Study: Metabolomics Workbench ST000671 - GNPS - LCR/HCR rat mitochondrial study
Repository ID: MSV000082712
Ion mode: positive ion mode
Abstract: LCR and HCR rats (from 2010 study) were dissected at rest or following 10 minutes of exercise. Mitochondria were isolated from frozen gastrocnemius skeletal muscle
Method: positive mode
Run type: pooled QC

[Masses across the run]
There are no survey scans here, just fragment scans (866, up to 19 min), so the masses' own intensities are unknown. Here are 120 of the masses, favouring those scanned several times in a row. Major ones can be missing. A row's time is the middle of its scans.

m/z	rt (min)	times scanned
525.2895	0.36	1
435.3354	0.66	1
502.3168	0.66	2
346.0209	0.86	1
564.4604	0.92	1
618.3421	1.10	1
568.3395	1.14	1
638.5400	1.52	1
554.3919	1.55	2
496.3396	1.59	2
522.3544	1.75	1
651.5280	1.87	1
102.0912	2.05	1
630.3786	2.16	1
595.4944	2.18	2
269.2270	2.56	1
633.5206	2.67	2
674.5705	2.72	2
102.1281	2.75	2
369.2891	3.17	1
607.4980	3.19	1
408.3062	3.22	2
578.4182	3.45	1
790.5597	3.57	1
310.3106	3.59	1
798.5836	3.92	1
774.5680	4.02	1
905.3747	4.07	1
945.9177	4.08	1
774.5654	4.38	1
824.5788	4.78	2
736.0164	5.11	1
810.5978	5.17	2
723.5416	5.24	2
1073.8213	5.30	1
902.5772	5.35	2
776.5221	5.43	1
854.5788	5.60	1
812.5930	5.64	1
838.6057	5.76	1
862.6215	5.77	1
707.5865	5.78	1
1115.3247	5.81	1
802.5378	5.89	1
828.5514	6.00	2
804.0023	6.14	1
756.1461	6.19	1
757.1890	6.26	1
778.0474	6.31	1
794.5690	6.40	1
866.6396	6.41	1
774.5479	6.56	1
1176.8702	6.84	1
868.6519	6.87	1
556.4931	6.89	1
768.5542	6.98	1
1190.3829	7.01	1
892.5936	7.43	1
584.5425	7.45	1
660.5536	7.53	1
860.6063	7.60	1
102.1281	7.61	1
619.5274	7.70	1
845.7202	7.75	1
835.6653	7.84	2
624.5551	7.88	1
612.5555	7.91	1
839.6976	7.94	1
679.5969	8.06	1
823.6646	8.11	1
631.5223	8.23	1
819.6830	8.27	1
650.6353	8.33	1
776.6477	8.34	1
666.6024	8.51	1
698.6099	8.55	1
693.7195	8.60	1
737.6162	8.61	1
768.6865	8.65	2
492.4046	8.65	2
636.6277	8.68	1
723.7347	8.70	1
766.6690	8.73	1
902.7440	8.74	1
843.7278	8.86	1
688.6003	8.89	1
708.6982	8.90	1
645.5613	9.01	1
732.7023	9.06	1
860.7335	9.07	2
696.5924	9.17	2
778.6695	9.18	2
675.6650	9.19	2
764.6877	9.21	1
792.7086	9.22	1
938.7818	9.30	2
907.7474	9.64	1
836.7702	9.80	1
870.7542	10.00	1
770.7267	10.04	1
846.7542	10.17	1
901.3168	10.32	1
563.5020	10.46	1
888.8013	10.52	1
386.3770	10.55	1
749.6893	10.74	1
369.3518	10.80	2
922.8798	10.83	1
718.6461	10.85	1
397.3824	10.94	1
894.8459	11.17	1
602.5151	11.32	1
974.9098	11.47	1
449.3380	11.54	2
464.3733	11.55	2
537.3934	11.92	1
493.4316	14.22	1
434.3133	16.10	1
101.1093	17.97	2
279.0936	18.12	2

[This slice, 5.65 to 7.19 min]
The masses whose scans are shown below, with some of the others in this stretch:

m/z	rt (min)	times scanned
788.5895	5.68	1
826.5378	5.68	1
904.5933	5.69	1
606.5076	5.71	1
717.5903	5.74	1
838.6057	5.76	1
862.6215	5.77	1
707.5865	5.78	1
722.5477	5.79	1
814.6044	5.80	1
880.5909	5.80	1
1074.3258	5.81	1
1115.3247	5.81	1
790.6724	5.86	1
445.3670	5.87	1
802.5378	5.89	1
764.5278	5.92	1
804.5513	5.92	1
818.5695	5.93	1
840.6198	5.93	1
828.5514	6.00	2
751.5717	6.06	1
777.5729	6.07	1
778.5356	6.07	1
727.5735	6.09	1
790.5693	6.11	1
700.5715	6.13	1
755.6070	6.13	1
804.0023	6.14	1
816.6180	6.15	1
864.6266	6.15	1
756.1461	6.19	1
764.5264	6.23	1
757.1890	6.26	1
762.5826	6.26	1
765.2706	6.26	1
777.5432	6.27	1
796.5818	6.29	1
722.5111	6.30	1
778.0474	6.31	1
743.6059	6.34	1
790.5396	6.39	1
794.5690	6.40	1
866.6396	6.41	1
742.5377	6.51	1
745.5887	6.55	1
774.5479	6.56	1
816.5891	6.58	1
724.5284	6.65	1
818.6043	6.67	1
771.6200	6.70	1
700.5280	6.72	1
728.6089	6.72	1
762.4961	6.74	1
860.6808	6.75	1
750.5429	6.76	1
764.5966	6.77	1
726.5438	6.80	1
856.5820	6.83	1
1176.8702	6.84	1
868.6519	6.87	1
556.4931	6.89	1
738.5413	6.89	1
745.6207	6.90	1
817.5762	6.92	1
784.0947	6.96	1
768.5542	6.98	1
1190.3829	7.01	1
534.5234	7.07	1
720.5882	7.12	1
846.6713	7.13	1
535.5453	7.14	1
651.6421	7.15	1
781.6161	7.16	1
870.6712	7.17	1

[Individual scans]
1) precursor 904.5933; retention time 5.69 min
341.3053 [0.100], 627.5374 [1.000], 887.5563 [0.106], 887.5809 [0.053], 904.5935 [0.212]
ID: Level 3: PI 38:4 | C47H83O13P | [M+NH4]+.

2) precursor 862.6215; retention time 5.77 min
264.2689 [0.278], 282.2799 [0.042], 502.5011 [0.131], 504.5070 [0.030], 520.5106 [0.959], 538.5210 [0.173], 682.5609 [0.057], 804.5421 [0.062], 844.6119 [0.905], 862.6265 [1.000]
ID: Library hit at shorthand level: Hex2Cer 18:1;O2/16:0 | C46H87NO13 | [M+H]+. Double-bond positions are not determined. Compound class: dihexosylceramide.

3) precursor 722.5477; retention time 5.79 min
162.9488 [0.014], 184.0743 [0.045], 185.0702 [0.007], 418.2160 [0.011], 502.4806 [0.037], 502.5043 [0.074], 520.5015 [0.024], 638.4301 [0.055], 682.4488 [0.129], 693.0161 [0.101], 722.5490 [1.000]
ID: Best ion formula, uncertain: C42H77NO6P+.

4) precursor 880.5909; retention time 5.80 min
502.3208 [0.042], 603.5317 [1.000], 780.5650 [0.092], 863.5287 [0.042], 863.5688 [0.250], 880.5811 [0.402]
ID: Precursor loses NH3 to 863.5688. The ion is C45H87NO13P+. This scan alone may not settle the call.

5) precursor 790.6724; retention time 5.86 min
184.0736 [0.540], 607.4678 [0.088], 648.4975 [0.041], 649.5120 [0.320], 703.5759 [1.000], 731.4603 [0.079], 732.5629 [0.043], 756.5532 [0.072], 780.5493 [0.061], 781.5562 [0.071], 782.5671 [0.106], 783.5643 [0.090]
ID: [M+H]+ of PC O-37:0, C45H92NO7P (rule-based lipid annotation).

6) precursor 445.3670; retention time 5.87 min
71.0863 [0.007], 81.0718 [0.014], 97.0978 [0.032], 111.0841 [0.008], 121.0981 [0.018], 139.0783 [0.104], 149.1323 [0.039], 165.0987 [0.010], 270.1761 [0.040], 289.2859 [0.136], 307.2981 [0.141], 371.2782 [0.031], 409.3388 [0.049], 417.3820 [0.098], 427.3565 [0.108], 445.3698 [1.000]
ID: Best ion formula, uncertain: C29H49O3+.

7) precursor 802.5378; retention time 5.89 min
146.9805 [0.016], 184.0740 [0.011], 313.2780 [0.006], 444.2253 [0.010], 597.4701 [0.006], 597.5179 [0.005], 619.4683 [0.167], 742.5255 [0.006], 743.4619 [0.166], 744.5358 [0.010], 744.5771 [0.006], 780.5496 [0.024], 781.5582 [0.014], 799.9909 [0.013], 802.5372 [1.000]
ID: Likely the lipid PC 36:5 (C44H78NO8P, [M+Na]+).

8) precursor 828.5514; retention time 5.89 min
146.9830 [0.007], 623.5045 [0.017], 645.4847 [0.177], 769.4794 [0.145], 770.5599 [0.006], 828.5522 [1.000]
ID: Likely formula C46H80NO8P ([M+Na]+, ion C46H80NNaO8P+). Class: Glycerophospholipids.

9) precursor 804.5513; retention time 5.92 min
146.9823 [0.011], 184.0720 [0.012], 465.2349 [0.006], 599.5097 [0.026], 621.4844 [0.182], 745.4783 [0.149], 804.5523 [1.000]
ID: Precursor loses C3H9N to 745.4783. The ion is C44H80NNaO8P+.

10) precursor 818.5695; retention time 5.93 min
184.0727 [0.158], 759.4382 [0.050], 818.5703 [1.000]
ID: Best ion formula, uncertain: C47H81NO8P+.

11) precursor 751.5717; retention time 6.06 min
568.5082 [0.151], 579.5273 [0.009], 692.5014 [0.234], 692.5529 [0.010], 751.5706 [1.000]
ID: Precursor loses C3H9N to 692.5014. Likely the lipid SM 36:2;O2 (C41H81N2O6P, [M+Na]+).

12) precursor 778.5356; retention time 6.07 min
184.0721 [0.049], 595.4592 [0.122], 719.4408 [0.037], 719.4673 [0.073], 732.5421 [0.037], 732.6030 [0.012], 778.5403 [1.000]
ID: Best ion formula, uncertain: C42H78NNaO8P+.

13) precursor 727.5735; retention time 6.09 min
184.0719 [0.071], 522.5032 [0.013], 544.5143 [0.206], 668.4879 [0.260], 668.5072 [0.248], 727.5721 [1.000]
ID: Best ion formula, uncertain: C39H81N2NaO6P+.

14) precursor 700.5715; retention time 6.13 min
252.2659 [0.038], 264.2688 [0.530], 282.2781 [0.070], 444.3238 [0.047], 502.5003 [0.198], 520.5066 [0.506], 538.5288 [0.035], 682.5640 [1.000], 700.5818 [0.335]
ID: Lipid: HexCer 18:1;O2/16:0 (C40H77NO8, [M+H]+).

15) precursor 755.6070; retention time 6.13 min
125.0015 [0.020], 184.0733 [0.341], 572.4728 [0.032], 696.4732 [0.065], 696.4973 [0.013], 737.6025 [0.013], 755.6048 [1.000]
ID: Level 3: SM 38:3;O2 | C43H83N2O6P | [M+H]+. Only the total of carbons and double bonds is known.

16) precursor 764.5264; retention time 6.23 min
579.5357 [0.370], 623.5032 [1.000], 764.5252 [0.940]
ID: Best ion formula, uncertain: C43H75NO8P+. This scan alone may not settle the call.

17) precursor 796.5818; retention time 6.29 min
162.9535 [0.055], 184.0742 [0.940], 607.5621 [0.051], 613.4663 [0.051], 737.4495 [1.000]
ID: Formula only (level 4): ion C45H83NO8P+; adduct uncertain.

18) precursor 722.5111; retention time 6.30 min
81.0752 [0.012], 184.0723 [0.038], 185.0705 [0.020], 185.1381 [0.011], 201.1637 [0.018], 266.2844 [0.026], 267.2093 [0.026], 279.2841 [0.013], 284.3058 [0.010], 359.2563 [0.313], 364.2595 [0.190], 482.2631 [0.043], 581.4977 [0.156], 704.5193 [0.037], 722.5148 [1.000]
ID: Best ion formula, uncertain: C41H73NO7P+. The call may need more than this one scan.

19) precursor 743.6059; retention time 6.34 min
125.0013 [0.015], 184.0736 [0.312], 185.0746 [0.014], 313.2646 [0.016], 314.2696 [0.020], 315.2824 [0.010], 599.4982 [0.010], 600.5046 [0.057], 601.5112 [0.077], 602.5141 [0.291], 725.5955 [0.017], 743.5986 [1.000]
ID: Level 3: SM 37:2;O2 | C42H83N2O6P | [M+H]+.

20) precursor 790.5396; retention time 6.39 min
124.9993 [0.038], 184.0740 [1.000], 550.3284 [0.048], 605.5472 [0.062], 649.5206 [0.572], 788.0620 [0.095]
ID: Precursor loses C2H8NO4P to 649.5206. Best ion formula, uncertain: C45H77NO8P+. Class: Glycerophospholipids.

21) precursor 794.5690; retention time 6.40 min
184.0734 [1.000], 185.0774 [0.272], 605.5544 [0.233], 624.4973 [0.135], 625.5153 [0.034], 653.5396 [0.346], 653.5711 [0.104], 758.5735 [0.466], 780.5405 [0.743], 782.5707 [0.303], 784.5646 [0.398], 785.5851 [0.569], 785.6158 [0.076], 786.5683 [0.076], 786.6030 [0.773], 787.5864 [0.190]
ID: Best ion formula, uncertain: C45H81NO8P+.

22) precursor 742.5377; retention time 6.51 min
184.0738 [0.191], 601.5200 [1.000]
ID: Precursor loses C2H8NO4P to 601.5200. Best ion formula, uncertain: C41H77NO8P+. Class: Glycerophospholipids.

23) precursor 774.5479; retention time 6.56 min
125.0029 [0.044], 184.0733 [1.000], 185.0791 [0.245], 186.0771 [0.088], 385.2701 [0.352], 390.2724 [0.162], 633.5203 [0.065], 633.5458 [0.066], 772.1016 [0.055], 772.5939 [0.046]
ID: Best ion formula, uncertain: C45H77NO7P+.

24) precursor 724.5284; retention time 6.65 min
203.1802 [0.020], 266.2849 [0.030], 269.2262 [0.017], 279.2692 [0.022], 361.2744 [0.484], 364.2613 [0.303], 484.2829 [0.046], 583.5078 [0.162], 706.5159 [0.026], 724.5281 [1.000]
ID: Tentatively the lipid PE O-36:5 (C41H74NO7P, [M+H]+).

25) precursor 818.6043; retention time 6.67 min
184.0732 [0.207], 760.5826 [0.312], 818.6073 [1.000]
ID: Best ion formula, uncertain: C48H85NO7P+.

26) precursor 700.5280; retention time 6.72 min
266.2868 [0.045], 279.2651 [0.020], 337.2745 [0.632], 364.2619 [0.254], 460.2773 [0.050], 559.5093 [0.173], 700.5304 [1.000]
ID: Precursor loses C2H8NO4P to 559.5093. Tentatively the lipid PE O-34:3 (C39H74NO7P, [M+H]+).

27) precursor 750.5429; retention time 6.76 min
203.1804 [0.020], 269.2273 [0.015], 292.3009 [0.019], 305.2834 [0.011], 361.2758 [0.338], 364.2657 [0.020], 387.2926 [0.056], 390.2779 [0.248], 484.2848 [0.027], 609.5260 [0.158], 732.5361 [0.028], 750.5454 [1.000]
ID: Likely formula C43H76NO7P ([M+H]+, ion C43H77NO7P+). Class: Glycerophospholipids.

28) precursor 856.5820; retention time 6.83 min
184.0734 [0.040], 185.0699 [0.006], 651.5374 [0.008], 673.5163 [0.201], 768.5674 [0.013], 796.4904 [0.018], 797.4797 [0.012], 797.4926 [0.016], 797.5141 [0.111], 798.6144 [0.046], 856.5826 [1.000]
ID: Likely the lipid PC 40:6 (C48H84NO8P, [M+Na]+). This scan alone may not settle the call.

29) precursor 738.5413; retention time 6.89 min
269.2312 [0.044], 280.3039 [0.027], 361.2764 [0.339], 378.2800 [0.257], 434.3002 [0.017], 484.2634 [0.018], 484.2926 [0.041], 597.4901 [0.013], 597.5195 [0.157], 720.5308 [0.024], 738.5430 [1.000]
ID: Likely formula C42H76NO7P ([M+H]+, ion C42H77NO7P+). Class: Glycerophospholipids.

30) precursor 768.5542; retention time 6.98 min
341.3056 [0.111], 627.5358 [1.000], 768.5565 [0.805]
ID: The ion is C43H79NO8P+. Class: Glycerophospholipids.

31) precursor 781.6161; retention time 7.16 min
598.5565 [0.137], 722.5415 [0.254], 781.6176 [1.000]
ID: Best ion formula, uncertain: C43H87N2NaO6P+. This scan alone may not settle the call.

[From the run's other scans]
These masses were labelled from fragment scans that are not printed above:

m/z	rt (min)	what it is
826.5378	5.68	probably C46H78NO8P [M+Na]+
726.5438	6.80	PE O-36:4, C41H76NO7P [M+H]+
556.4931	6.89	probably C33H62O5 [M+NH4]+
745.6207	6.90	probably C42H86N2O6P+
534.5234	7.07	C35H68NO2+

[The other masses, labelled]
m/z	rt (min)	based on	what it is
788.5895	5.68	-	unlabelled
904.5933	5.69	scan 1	PI 38:4, C47H83O13P [M+NH4]+
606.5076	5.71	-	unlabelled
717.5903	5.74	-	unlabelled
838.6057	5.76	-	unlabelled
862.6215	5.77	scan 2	putatively Hex2Cer 18:1;O2/16:0, C46H87NO13 [M+H]+
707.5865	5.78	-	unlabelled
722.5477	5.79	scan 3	tentatively C42H77NO6P+
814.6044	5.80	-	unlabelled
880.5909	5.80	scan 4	probably C45H87NO13P+
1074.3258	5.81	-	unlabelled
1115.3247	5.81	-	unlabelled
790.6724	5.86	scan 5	PC O-37:0, C45H92NO7P [M+H]+
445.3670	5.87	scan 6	tentatively C29H49O3+
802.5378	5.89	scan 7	likely PC 36:5, C44H78NO8P [M+Na]+
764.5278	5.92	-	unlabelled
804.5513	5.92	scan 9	probably C44H80NNaO8P+
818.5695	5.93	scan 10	tentatively C47H81NO8P+
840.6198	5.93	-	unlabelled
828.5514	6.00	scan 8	probably C46H80NO8P [M+Na]+
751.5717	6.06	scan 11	likely SM 36:2;O2, C41H81N2O6P [M+Na]+
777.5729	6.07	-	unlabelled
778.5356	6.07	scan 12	tentatively C42H78NNaO8P+
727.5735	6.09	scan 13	tentatively C39H81N2NaO6P+
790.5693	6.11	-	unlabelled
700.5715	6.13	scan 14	HexCer 18:1;O2/16:0, C40H77NO8 [M+H]+
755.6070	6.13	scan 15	SM 38:3;O2, C43H83N2O6P [M+H]+
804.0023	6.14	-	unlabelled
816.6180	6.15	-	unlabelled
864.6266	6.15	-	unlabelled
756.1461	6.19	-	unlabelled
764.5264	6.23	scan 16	tentatively C43H75NO8P+
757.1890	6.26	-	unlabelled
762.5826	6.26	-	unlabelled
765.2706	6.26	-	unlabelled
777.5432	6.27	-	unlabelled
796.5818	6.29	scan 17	C45H83NO8P+
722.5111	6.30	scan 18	tentatively C41H73NO7P+
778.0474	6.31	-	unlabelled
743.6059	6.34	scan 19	SM 37:2;O2, C42H83N2O6P [M+H]+
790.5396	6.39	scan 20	tentatively C45H77NO8P+
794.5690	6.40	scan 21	tentatively C45H81NO8P+
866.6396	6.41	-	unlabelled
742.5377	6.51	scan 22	tentatively C41H77NO8P+
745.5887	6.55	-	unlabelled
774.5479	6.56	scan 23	tentatively C45H77NO7P+
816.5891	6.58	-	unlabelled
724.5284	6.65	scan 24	tentatively PE O-36:5, C41H74NO7P [M+H]+
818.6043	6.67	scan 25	tentatively C48H85NO7P+
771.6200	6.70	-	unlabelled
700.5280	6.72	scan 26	tentatively PE O-34:3, C39H74NO7P [M+H]+
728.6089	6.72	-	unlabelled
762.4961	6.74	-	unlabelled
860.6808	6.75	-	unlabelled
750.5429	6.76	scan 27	probably C43H76NO7P [M+H]+
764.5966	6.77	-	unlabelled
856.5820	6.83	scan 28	likely PC 40:6, C48H84NO8P [M+Na]+
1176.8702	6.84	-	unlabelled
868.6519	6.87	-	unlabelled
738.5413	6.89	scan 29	probably C42H76NO7P [M+H]+
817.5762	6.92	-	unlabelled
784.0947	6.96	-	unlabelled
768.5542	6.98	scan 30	C43H79NO8P+
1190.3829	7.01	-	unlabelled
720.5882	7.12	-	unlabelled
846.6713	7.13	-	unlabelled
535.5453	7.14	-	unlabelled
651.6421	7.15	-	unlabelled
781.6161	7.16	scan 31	tentatively C43H87N2NaO6P+
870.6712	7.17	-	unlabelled